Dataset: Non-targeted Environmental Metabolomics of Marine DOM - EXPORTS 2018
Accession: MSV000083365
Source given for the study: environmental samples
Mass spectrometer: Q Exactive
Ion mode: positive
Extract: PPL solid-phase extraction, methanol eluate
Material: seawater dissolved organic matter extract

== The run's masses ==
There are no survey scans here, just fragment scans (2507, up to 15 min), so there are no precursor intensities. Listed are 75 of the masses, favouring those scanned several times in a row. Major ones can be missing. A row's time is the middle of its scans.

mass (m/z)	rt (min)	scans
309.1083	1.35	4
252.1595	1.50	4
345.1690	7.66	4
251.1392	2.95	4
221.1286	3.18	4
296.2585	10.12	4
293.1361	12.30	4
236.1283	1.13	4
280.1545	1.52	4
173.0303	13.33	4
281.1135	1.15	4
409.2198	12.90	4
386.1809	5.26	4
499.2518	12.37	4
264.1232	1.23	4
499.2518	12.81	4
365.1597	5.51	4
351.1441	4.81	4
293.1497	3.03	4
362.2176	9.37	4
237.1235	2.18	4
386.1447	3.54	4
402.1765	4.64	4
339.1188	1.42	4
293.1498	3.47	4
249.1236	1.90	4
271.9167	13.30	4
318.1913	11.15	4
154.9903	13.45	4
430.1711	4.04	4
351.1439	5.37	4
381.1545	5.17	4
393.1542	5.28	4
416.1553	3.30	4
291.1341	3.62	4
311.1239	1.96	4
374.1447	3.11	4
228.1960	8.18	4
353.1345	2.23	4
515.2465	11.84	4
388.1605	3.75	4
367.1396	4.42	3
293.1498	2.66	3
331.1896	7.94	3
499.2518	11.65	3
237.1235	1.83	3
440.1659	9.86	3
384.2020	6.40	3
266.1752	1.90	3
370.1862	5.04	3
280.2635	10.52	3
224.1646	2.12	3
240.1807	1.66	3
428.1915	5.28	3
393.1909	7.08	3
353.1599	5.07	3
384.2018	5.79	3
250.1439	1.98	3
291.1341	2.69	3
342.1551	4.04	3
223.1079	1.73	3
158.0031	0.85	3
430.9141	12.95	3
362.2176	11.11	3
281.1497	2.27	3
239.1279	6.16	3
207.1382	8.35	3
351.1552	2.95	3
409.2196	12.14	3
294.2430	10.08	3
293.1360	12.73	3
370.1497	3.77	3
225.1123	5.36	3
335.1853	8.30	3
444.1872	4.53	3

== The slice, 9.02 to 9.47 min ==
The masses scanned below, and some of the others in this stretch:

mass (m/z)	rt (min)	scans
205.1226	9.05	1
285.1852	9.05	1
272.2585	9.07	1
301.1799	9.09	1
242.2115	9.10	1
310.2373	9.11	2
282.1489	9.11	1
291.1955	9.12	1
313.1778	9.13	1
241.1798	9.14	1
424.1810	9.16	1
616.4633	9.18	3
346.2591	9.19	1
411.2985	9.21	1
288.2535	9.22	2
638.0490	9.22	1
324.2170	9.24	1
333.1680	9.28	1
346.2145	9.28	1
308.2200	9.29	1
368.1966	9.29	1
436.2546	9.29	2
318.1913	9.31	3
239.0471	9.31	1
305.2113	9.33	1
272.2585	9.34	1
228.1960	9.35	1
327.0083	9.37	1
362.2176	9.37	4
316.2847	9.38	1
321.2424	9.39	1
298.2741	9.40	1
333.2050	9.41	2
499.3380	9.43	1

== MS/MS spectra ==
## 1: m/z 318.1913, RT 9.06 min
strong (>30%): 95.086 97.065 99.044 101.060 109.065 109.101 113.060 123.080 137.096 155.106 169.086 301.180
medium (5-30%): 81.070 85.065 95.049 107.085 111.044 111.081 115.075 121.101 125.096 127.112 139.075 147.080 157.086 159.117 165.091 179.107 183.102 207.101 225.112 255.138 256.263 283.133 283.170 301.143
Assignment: Ion C15H28NO6+, likely [M+NH4]+ of C15H24O6; structure open.
Peaks:
- 225.112 = C12H17O4+
- 207.101 = C12H15O3+
- 183.102 = C10H15O3+ loss of C5H13NO3
- 169.086 = C9H13O3+ loss of C6H15NO3
- 165.091 = C10H13O2+
- 159.117 = C12H15+
- 157.086 = C8H13O3+ loss of C7H15NO3
- 155.106 = C9H15O2+ loss of C6H13NO4
- 147.080 = C10H11O+
- 139.075 = C8H11O2+ loss of C7H17NO4
- 137.096 = C9H13O+ loss of C6H15NO5
- 127.112 = C8H15O+ loss of C7H13NO5
- 125.096 = C8H13O+ loss of C7H15NO5
- 121.101 = C9H13+ loss of C6H15NO6
- 115.075 = C6H11O2+
- 113.060 = C6H9O2+
- 111.081 = C7H11O+
- 111.044 = C6H7O2+
- 109.101 = C8H13+
- 109.065 = C7H9O+
- 107.085 = C8H11+
- 101.060 = C5H9O2+
- 99.044 = C5H7O2+
- 97.065 = C6H9O+
- 95.086 = C7H11+
- 95.049 = C6H7O+
- 85.065 = C5H9O+
- 81.070 = C6H9+

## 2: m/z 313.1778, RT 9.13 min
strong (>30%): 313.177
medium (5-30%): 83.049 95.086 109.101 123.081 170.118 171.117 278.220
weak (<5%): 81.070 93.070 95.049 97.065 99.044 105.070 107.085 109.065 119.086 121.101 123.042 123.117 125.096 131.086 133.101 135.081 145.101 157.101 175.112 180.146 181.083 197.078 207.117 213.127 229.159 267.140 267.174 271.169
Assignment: Tentative composition C18H26NaO3+.
Peaks:
- 313.177 = C18H26NaO3+ (precursor)
- 271.169 = C18H23O2+
- 229.159 = C16H21O+ loss of C2H5NaO2
- 213.127 = C15H17O+
- 207.117 = C16H15+
- 181.083 = C8H14NaO3+ loss of C10H12
- 175.112 = C12H15O+ loss of C6H11NaO2
- 171.117 = C13H15+ loss of C5H11NaO3
- 157.101 = C12H13+ loss of C6H13NaO3
- 145.101 = C11H13+ loss of C7H13NaO3
- 135.081 = C9H11O+ loss of C9H15NaO2
- 133.101 = C10H13+ loss of C8H13NaO3
- 131.086 = C10H11+ loss of C8H15NaO3
- 125.096 = C8H13O+ loss of C10H13NaO2
- 123.117 = C9H15+ loss of C9H11NaO3
- 123.042 = C5H8NaO2+ loss of C13H18O
- 121.101 = C9H13+ loss of C9H13NaO3
- 119.086 = C9H11+ loss of C9H15NaO3
- 109.101 = C8H13+
- 109.065 = C7H9O+
- 107.085 = C8H11+
- 105.070 = C8H9+
- 99.044 = C5H7O2+
- 97.065 = C6H9O+
- 95.086 = C7H11+
- 95.049 = C6H7O+
- 93.070 = C7H9+
- 83.049 = C5H7O+
- 81.070 = C6H9+
Candidates for C18H26O3 [M+Na]+, with the chance of each:
- Octinoxate, CCCCC(CC)COC(=O)C=Cc1ccc(OC)cc1, p=0.06
- Inocoterone acetate, CCC1=C2CCC3(C)C(OC(C)=O)CCC3C2CCC1=O, p=0.04
- not listed, p=0.90

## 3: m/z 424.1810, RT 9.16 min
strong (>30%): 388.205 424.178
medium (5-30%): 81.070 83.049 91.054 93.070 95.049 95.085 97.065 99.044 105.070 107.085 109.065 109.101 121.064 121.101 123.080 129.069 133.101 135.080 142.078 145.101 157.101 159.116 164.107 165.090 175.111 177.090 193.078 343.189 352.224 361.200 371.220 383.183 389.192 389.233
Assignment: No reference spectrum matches. No formula scored well. Mass differences fit HCl to 388.205. Low-mass fragments fit 157.101 C12H13+, 145.101 C11H13+, 135.080 C9H11O+, 133.101 C10H13+, 109.101 C8H13+, 109.065 C7H9O+, 107.085 C8H11+, 105.070 C8H9+, 99.044 C5H7O2+, 97.065 C6H9O+, 95.085 C7H11+, 95.049 C6H7O+, 93.070 C7H9+, 91.054 C7H7+, 83.049 C5H7O+, 81.070 C6H9+.

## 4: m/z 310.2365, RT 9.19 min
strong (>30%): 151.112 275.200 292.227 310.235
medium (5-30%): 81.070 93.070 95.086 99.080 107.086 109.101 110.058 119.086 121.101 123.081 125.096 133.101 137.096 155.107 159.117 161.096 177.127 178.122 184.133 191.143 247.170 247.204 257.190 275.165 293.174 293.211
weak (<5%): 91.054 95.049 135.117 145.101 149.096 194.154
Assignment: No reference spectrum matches. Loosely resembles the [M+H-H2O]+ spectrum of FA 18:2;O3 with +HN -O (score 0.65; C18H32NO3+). No formula scored well. Mass differences fit NH3 to 293.211, H2O to 292.227, H2O + NH3 to 275.200. Low-mass fragments fit 155.107 C9H15O2+, 151.112 C10H15O+, 149.096 C10H13O+, 137.096 C9H13O+, 135.117 C10H15+, 133.101 C10H13+, 125.096 C8H13O+, 121.101 C9H13+, 119.086 C9H11+, 109.101 C8H13+, 107.086 C8H11+, 99.080 C6H11O+, 95.086 C7H11+, 95.049 C6H7O+, 93.070 C7H9+, 91.054 C7H7+, 81.070 C6H9+.

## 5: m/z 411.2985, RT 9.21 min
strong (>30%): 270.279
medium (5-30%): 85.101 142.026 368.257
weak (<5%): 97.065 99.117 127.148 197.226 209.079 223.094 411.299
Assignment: Ion C19H44N2O5P+, likely [M+H]+ of C19H43N2O5P; structure open.
Peaks:
- 411.299 = C19H44N2O5P+ (precursor)
- 368.257 = C17H39NO5P+ loss of C2H5N
- 270.279 = C17H36NO+ loss of C2H8NO4P
- 197.226 = C14H29+
- 142.026 = C2H9NO4P+
- 99.117 = C7H15+
- 85.101 = C6H13+
Candidates for C19H43N2O5P [M+H]+, with the chance of each:
- CCCCCCCCCCCCCCOCC(N)COP(=O)(O)OCCN (in silico), p=0.16
- not listed, p=0.84

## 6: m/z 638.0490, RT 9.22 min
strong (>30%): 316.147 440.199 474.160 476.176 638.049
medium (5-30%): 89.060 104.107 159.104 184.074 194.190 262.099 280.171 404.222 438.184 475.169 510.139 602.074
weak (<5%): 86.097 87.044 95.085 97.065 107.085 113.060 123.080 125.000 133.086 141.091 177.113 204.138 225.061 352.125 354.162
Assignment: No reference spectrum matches. No formula scored well. Mass differences fit HCl to 602.074. Low-mass fragments fit 104.107 C5H14NO+, 97.065 C6H9O+, 89.060 C4H9O2+, 87.044 C4H7O2+. Commonly read as 104.107 (choline), though other structures fit.

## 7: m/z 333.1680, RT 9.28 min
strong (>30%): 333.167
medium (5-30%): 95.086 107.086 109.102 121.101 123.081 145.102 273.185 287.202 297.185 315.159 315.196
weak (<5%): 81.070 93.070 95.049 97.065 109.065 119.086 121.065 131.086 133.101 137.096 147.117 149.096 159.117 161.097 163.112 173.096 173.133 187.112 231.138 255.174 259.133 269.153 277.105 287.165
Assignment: Ion C17H26NaO5+, likely [M+Na]+ of C17H26O5; structure open. This ion alone may not settle the call.
Peaks:
- 333.167 = C17H26NaO5+ (precursor)
- 277.105 = C13H18NaO5+ loss of C4H8
- 259.133 = C16H19O3+
- 231.138 = C15H19O2+
- 187.112 = C13H15O+
- 173.133 = C13H17+ loss of C4H9NaO5
- 173.096 = C12H13O+
- 163.112 = C11H15O+ loss of C6H11NaO4
- 161.097 = C11H13O+ loss of C6H13NaO4
- 159.117 = C12H15+ loss of C5H11NaO5
- 149.096 = C10H13O+ loss of C7H13NaO4
- 147.117 = C11H15+ loss of C6H11NaO5
- 145.102 = C11H13+ loss of C6H13NaO5
- 137.096 = C9H13O+ loss of C8H13NaO4
- 133.101 = C10H13+
- 131.086 = C10H11+
- 121.101 = C9H13+
- 121.065 = C8H9O+
- 119.086 = C9H11+
- 109.102 = C8H13+
- 109.065 = C7H9O+
- 107.086 = C8H11+
- 97.065 = C6H9O+
- 95.086 = C7H11+
- 95.049 = C6H7O+
- 93.070 = C7H9+
- 81.070 = C6H9+

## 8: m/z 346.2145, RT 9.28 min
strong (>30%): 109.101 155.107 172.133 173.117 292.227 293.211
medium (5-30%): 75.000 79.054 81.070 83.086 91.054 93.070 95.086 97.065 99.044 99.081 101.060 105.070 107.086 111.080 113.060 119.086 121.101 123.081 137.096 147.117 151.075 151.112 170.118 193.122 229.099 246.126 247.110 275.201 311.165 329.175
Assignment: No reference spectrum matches. Formula candidates: C17H33NO4P+, score 0.09. Low-mass fragments fit 173.117 C9H17O3+, 172.133 C9H18NO2+, 170.118 C9H16NO2+, 155.107 C9H15O2+, 151.112 C10H15O+, 147.117 C11H15+, 137.096 C9H13O+, 121.101 C9H13+, 119.086 C9H11+, 113.060 C6H9O2+, 111.080 C7H11O+, 109.101 C8H13+, 107.086 C8H11+, 105.070 C8H9+, 101.060 C5H9O2+, 99.081 C6H11O+, 99.044 C5H7O2+, 97.065 C6H9O+, 95.086 C7H11+, 93.070 C7H9+, 91.054 C7H7+, 83.086 C6H11+, 81.070 C6H9+, 79.054 C6H7+.

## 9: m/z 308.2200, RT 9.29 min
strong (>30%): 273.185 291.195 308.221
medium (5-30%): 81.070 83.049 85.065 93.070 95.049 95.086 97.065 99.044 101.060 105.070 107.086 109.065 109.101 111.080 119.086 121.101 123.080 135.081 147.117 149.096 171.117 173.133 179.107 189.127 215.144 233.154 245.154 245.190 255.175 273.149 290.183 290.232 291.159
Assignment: Tentative composition C18H30NO3+.
Peaks:
- 308.221 = C18H30NO3+ (precursor)
- 291.195 = C18H27O3+ loss of NH3
- 273.185 = C18H25O2+ loss of H2O + NH3
- 255.175 = C18H23O+ loss of 2 H2O + NH3
- 245.190 = C17H25O+ loss of CH5NO2
- 245.154 = C16H21O2+
- 233.154 = C15H21O2+ loss of C3H9NO
- 215.144 = C15H19O+
- 189.127 = C13H17O+ loss of C5H13NO2
- 179.107 = C11H15O2+ loss of C7H15NO
- 173.133 = C13H17+ loss of C5H13NO3
- 149.096 = C10H13O+ loss of C8H17NO2
- 147.117 = C11H15+ loss of C7H15NO3
- 135.081 = C9H11O+ loss of C9H19NO2
- 121.101 = C9H13+ loss of C9H17NO3
- 119.086 = C9H11+ loss of C9H19NO3
- 111.080 = C7H11O+ loss of C11H19NO2
- 109.101 = C8H13+ loss of C10H17NO3
- 109.065 = C7H9O+ loss of C11H21NO2
- 107.086 = C8H11+
- 105.070 = C8H9+
- 101.060 = C5H9O2+
- 99.044 = C5H7O2+
- 97.065 = C6H9O+
- 95.086 = C7H11+
- 95.049 = C6H7O+
- 93.070 = C7H9+
- 85.065 = C5H9O+
- 83.049 = C5H7O+
- 81.070 = C6H9+

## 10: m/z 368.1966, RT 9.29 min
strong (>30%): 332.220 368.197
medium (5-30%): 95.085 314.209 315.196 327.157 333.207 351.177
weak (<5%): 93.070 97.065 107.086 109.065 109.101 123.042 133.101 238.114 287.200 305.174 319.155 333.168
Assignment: Tentative composition C18H32ClNNaO3+.
Peaks:
- 368.197 = C18H32ClNNaO3+ (precursor)
- 332.220 = C18H31NNaO3+ loss of HCl
- 123.042 = C5H8NaO2+
- 95.085 = C7H11+

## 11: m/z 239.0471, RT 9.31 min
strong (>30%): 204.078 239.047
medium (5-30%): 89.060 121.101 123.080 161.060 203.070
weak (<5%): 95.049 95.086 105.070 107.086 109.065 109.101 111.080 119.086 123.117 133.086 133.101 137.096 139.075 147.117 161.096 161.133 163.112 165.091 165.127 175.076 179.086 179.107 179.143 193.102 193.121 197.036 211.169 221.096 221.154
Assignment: Tentative composition C12H12ClO3+.
Peaks:
- 239.047 = C12H12ClO3+ (precursor)
- 204.078 = C12H12O3+•
- 203.070 = C12H11O3+ loss of HCl
- 197.036 = C10H10ClO2+ loss of C2H2O
- 175.076 = C11H11O2+ loss of CHClO
- 161.060 = C10H9O2+ loss of C2H3ClO
- 139.075 = C8H11O2+ loss of C4HClO
- 119.086 = C9H11+ loss of C3HClO3
- 109.065 = C7H9O+ loss of C5H3ClO2
- 107.086 = C8H11+ loss of C4HClO3
- 105.070 = C8H9+ loss of C4H3ClO3
- 95.049 = C6H7O+ loss of C6H5ClO2

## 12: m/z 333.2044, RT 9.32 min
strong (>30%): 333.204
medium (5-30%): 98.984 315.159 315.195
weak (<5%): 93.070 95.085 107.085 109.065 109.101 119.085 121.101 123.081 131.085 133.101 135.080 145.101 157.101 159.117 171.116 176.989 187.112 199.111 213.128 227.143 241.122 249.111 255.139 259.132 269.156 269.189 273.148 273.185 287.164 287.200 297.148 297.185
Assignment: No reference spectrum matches. No formula scored well. Mass differences fit H2O to 315.195. Low-mass fragments fit 171.116 C13H15+, 159.117 C12H15+, 157.101 C12H13+, 145.101 C11H13+, 133.101 C10H13+, 131.085 C10H11+, 121.101 C9H13+, 119.085 C9H11+, 109.101 C8H13+, 109.065 C7H9O+, 107.085 C8H11+, 95.085 C7H11+, 93.070 C7H9+.

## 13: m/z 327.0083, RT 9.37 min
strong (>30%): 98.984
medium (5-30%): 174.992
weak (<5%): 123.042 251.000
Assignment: Tentative composition C9H19Cl3O4P+.
Candidates for C9H18Cl3O4P [M+H]+, with the chance of each:
- Tris(2-chloropropyl) phosphate, CC(Cl)COP(=O)(OCC(C)Cl)OCC(C)Cl, p=0.38
- Tris(1-chloro-2-propyl)phosphate, CC(CCl)OP(=O)(OC(C)CCl)OC(C)CCl, p=0.17
- bis(1-chloropropan-2-yl) 2-chloropropyl phosphate, CC(Cl)COP(=O)(OC(C)CCl)OC(C)CCl, p=0.06
- 1-chloropropan-2-yl bis(2-chloropropyl) phosphate, CC(Cl)COP(=O)(OCC(C)Cl)OC(C)CCl, p=0.04
- Tris(3-chloropropyl) phosphate, O=P(OCCCCl)(OCCCCl)OCCCCl, p=0.04
- not listed, p=0.31

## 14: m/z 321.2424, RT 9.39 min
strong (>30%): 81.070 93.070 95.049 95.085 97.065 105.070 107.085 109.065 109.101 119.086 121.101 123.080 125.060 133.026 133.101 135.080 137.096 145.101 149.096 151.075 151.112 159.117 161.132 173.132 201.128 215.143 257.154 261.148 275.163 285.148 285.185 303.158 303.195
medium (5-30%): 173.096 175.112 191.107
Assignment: Ion C20H33O3+, likely [M+H]+ of C20H32O3; structure open.
Peaks:
- 191.107 = C12H15O2+ loss of C8H18O
- 175.112 = C12H15O+ loss of C8H18O2
- 173.132 = C13H17+ loss of C7H16O3
- 173.096 = C12H13O+
- 161.132 = C12H17+ loss of C8H16O3
- 159.117 = C12H15+ loss of C8H18O3
- 151.112 = C10H15O+ loss of C10H18O2
- 151.075 = C9H11O2+ loss of C11H22O
- 149.096 = C10H13O+ loss of C10H20O2
- 145.101 = C11H13+ loss of C9H20O3
- 137.096 = C9H13O+ loss of C11H20O2
- 135.080 = C9H11O+ loss of C11H22O2
- 133.101 = C10H13+ loss of C10H20O3
- 125.060 = C7H9O2+ loss of C13H24O
- 121.101 = C9H13+
- 119.086 = C9H11+
- 109.101 = C8H13+
- 109.065 = C7H9O+
- 107.085 = C8H11+
- 105.070 = C8H9+
- 97.065 = C6H9O+
- 95.085 = C7H11+
- 95.049 = C6H7O+
- 93.070 = C7H9+
- 81.070 = C6H9+

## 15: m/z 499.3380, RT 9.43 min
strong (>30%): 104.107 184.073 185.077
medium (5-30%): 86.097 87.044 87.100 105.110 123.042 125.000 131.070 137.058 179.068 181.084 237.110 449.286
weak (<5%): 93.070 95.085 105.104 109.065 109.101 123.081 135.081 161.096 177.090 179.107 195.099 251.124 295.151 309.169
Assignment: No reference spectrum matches. No formula scored well. Low-mass fragments fit 131.070 C6H11O3+, 104.107 C5H14NO+, 87.044 C4H7O2+, 86.097 C5H12N+. Commonly read as 104.107 (choline), though other structures fit.

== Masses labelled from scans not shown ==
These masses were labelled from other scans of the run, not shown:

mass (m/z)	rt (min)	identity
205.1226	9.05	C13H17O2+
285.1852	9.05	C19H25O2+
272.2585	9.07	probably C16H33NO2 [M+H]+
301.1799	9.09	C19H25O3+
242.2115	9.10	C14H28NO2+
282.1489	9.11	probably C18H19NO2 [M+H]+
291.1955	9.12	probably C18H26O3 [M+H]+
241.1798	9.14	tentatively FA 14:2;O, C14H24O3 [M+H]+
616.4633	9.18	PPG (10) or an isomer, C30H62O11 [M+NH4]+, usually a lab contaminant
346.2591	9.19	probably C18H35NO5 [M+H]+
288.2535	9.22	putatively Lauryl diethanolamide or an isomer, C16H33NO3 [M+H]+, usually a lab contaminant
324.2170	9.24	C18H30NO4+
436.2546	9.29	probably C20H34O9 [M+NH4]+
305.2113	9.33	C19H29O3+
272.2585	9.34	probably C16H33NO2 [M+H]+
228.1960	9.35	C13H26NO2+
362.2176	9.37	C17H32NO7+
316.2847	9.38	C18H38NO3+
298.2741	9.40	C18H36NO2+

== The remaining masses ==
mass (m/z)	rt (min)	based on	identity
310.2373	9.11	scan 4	unlabelled
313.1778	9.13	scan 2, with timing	probably [M+Na]+ of the molecule that gives 291.1955 (C18H26O3)
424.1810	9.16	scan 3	unlabelled
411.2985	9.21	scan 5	probably C19H43N2O5P [M+H]+
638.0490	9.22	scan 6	unlabelled
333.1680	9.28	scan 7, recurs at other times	probably C17H26O5 [M+Na]+ (perhaps background, or a peak's tail)
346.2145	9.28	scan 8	unlabelled
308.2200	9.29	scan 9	tentatively C18H30NO3+
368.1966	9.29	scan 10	tentatively C18H32ClNNaO3+
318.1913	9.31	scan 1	probably C15H24O6 [M+NH4]+
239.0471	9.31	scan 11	tentatively C12H12ClO3+
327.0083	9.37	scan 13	tentatively C9H19Cl3O4P+
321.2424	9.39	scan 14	probably C20H32O3 [M+H]+
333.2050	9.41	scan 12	unlabelled
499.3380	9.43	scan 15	unlabelled

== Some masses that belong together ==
- At 9.12 min, 2 masses probably come from one molecule, C18H26O3: 291.1955 [M+H]+ and 313.1778 [M+Na]+.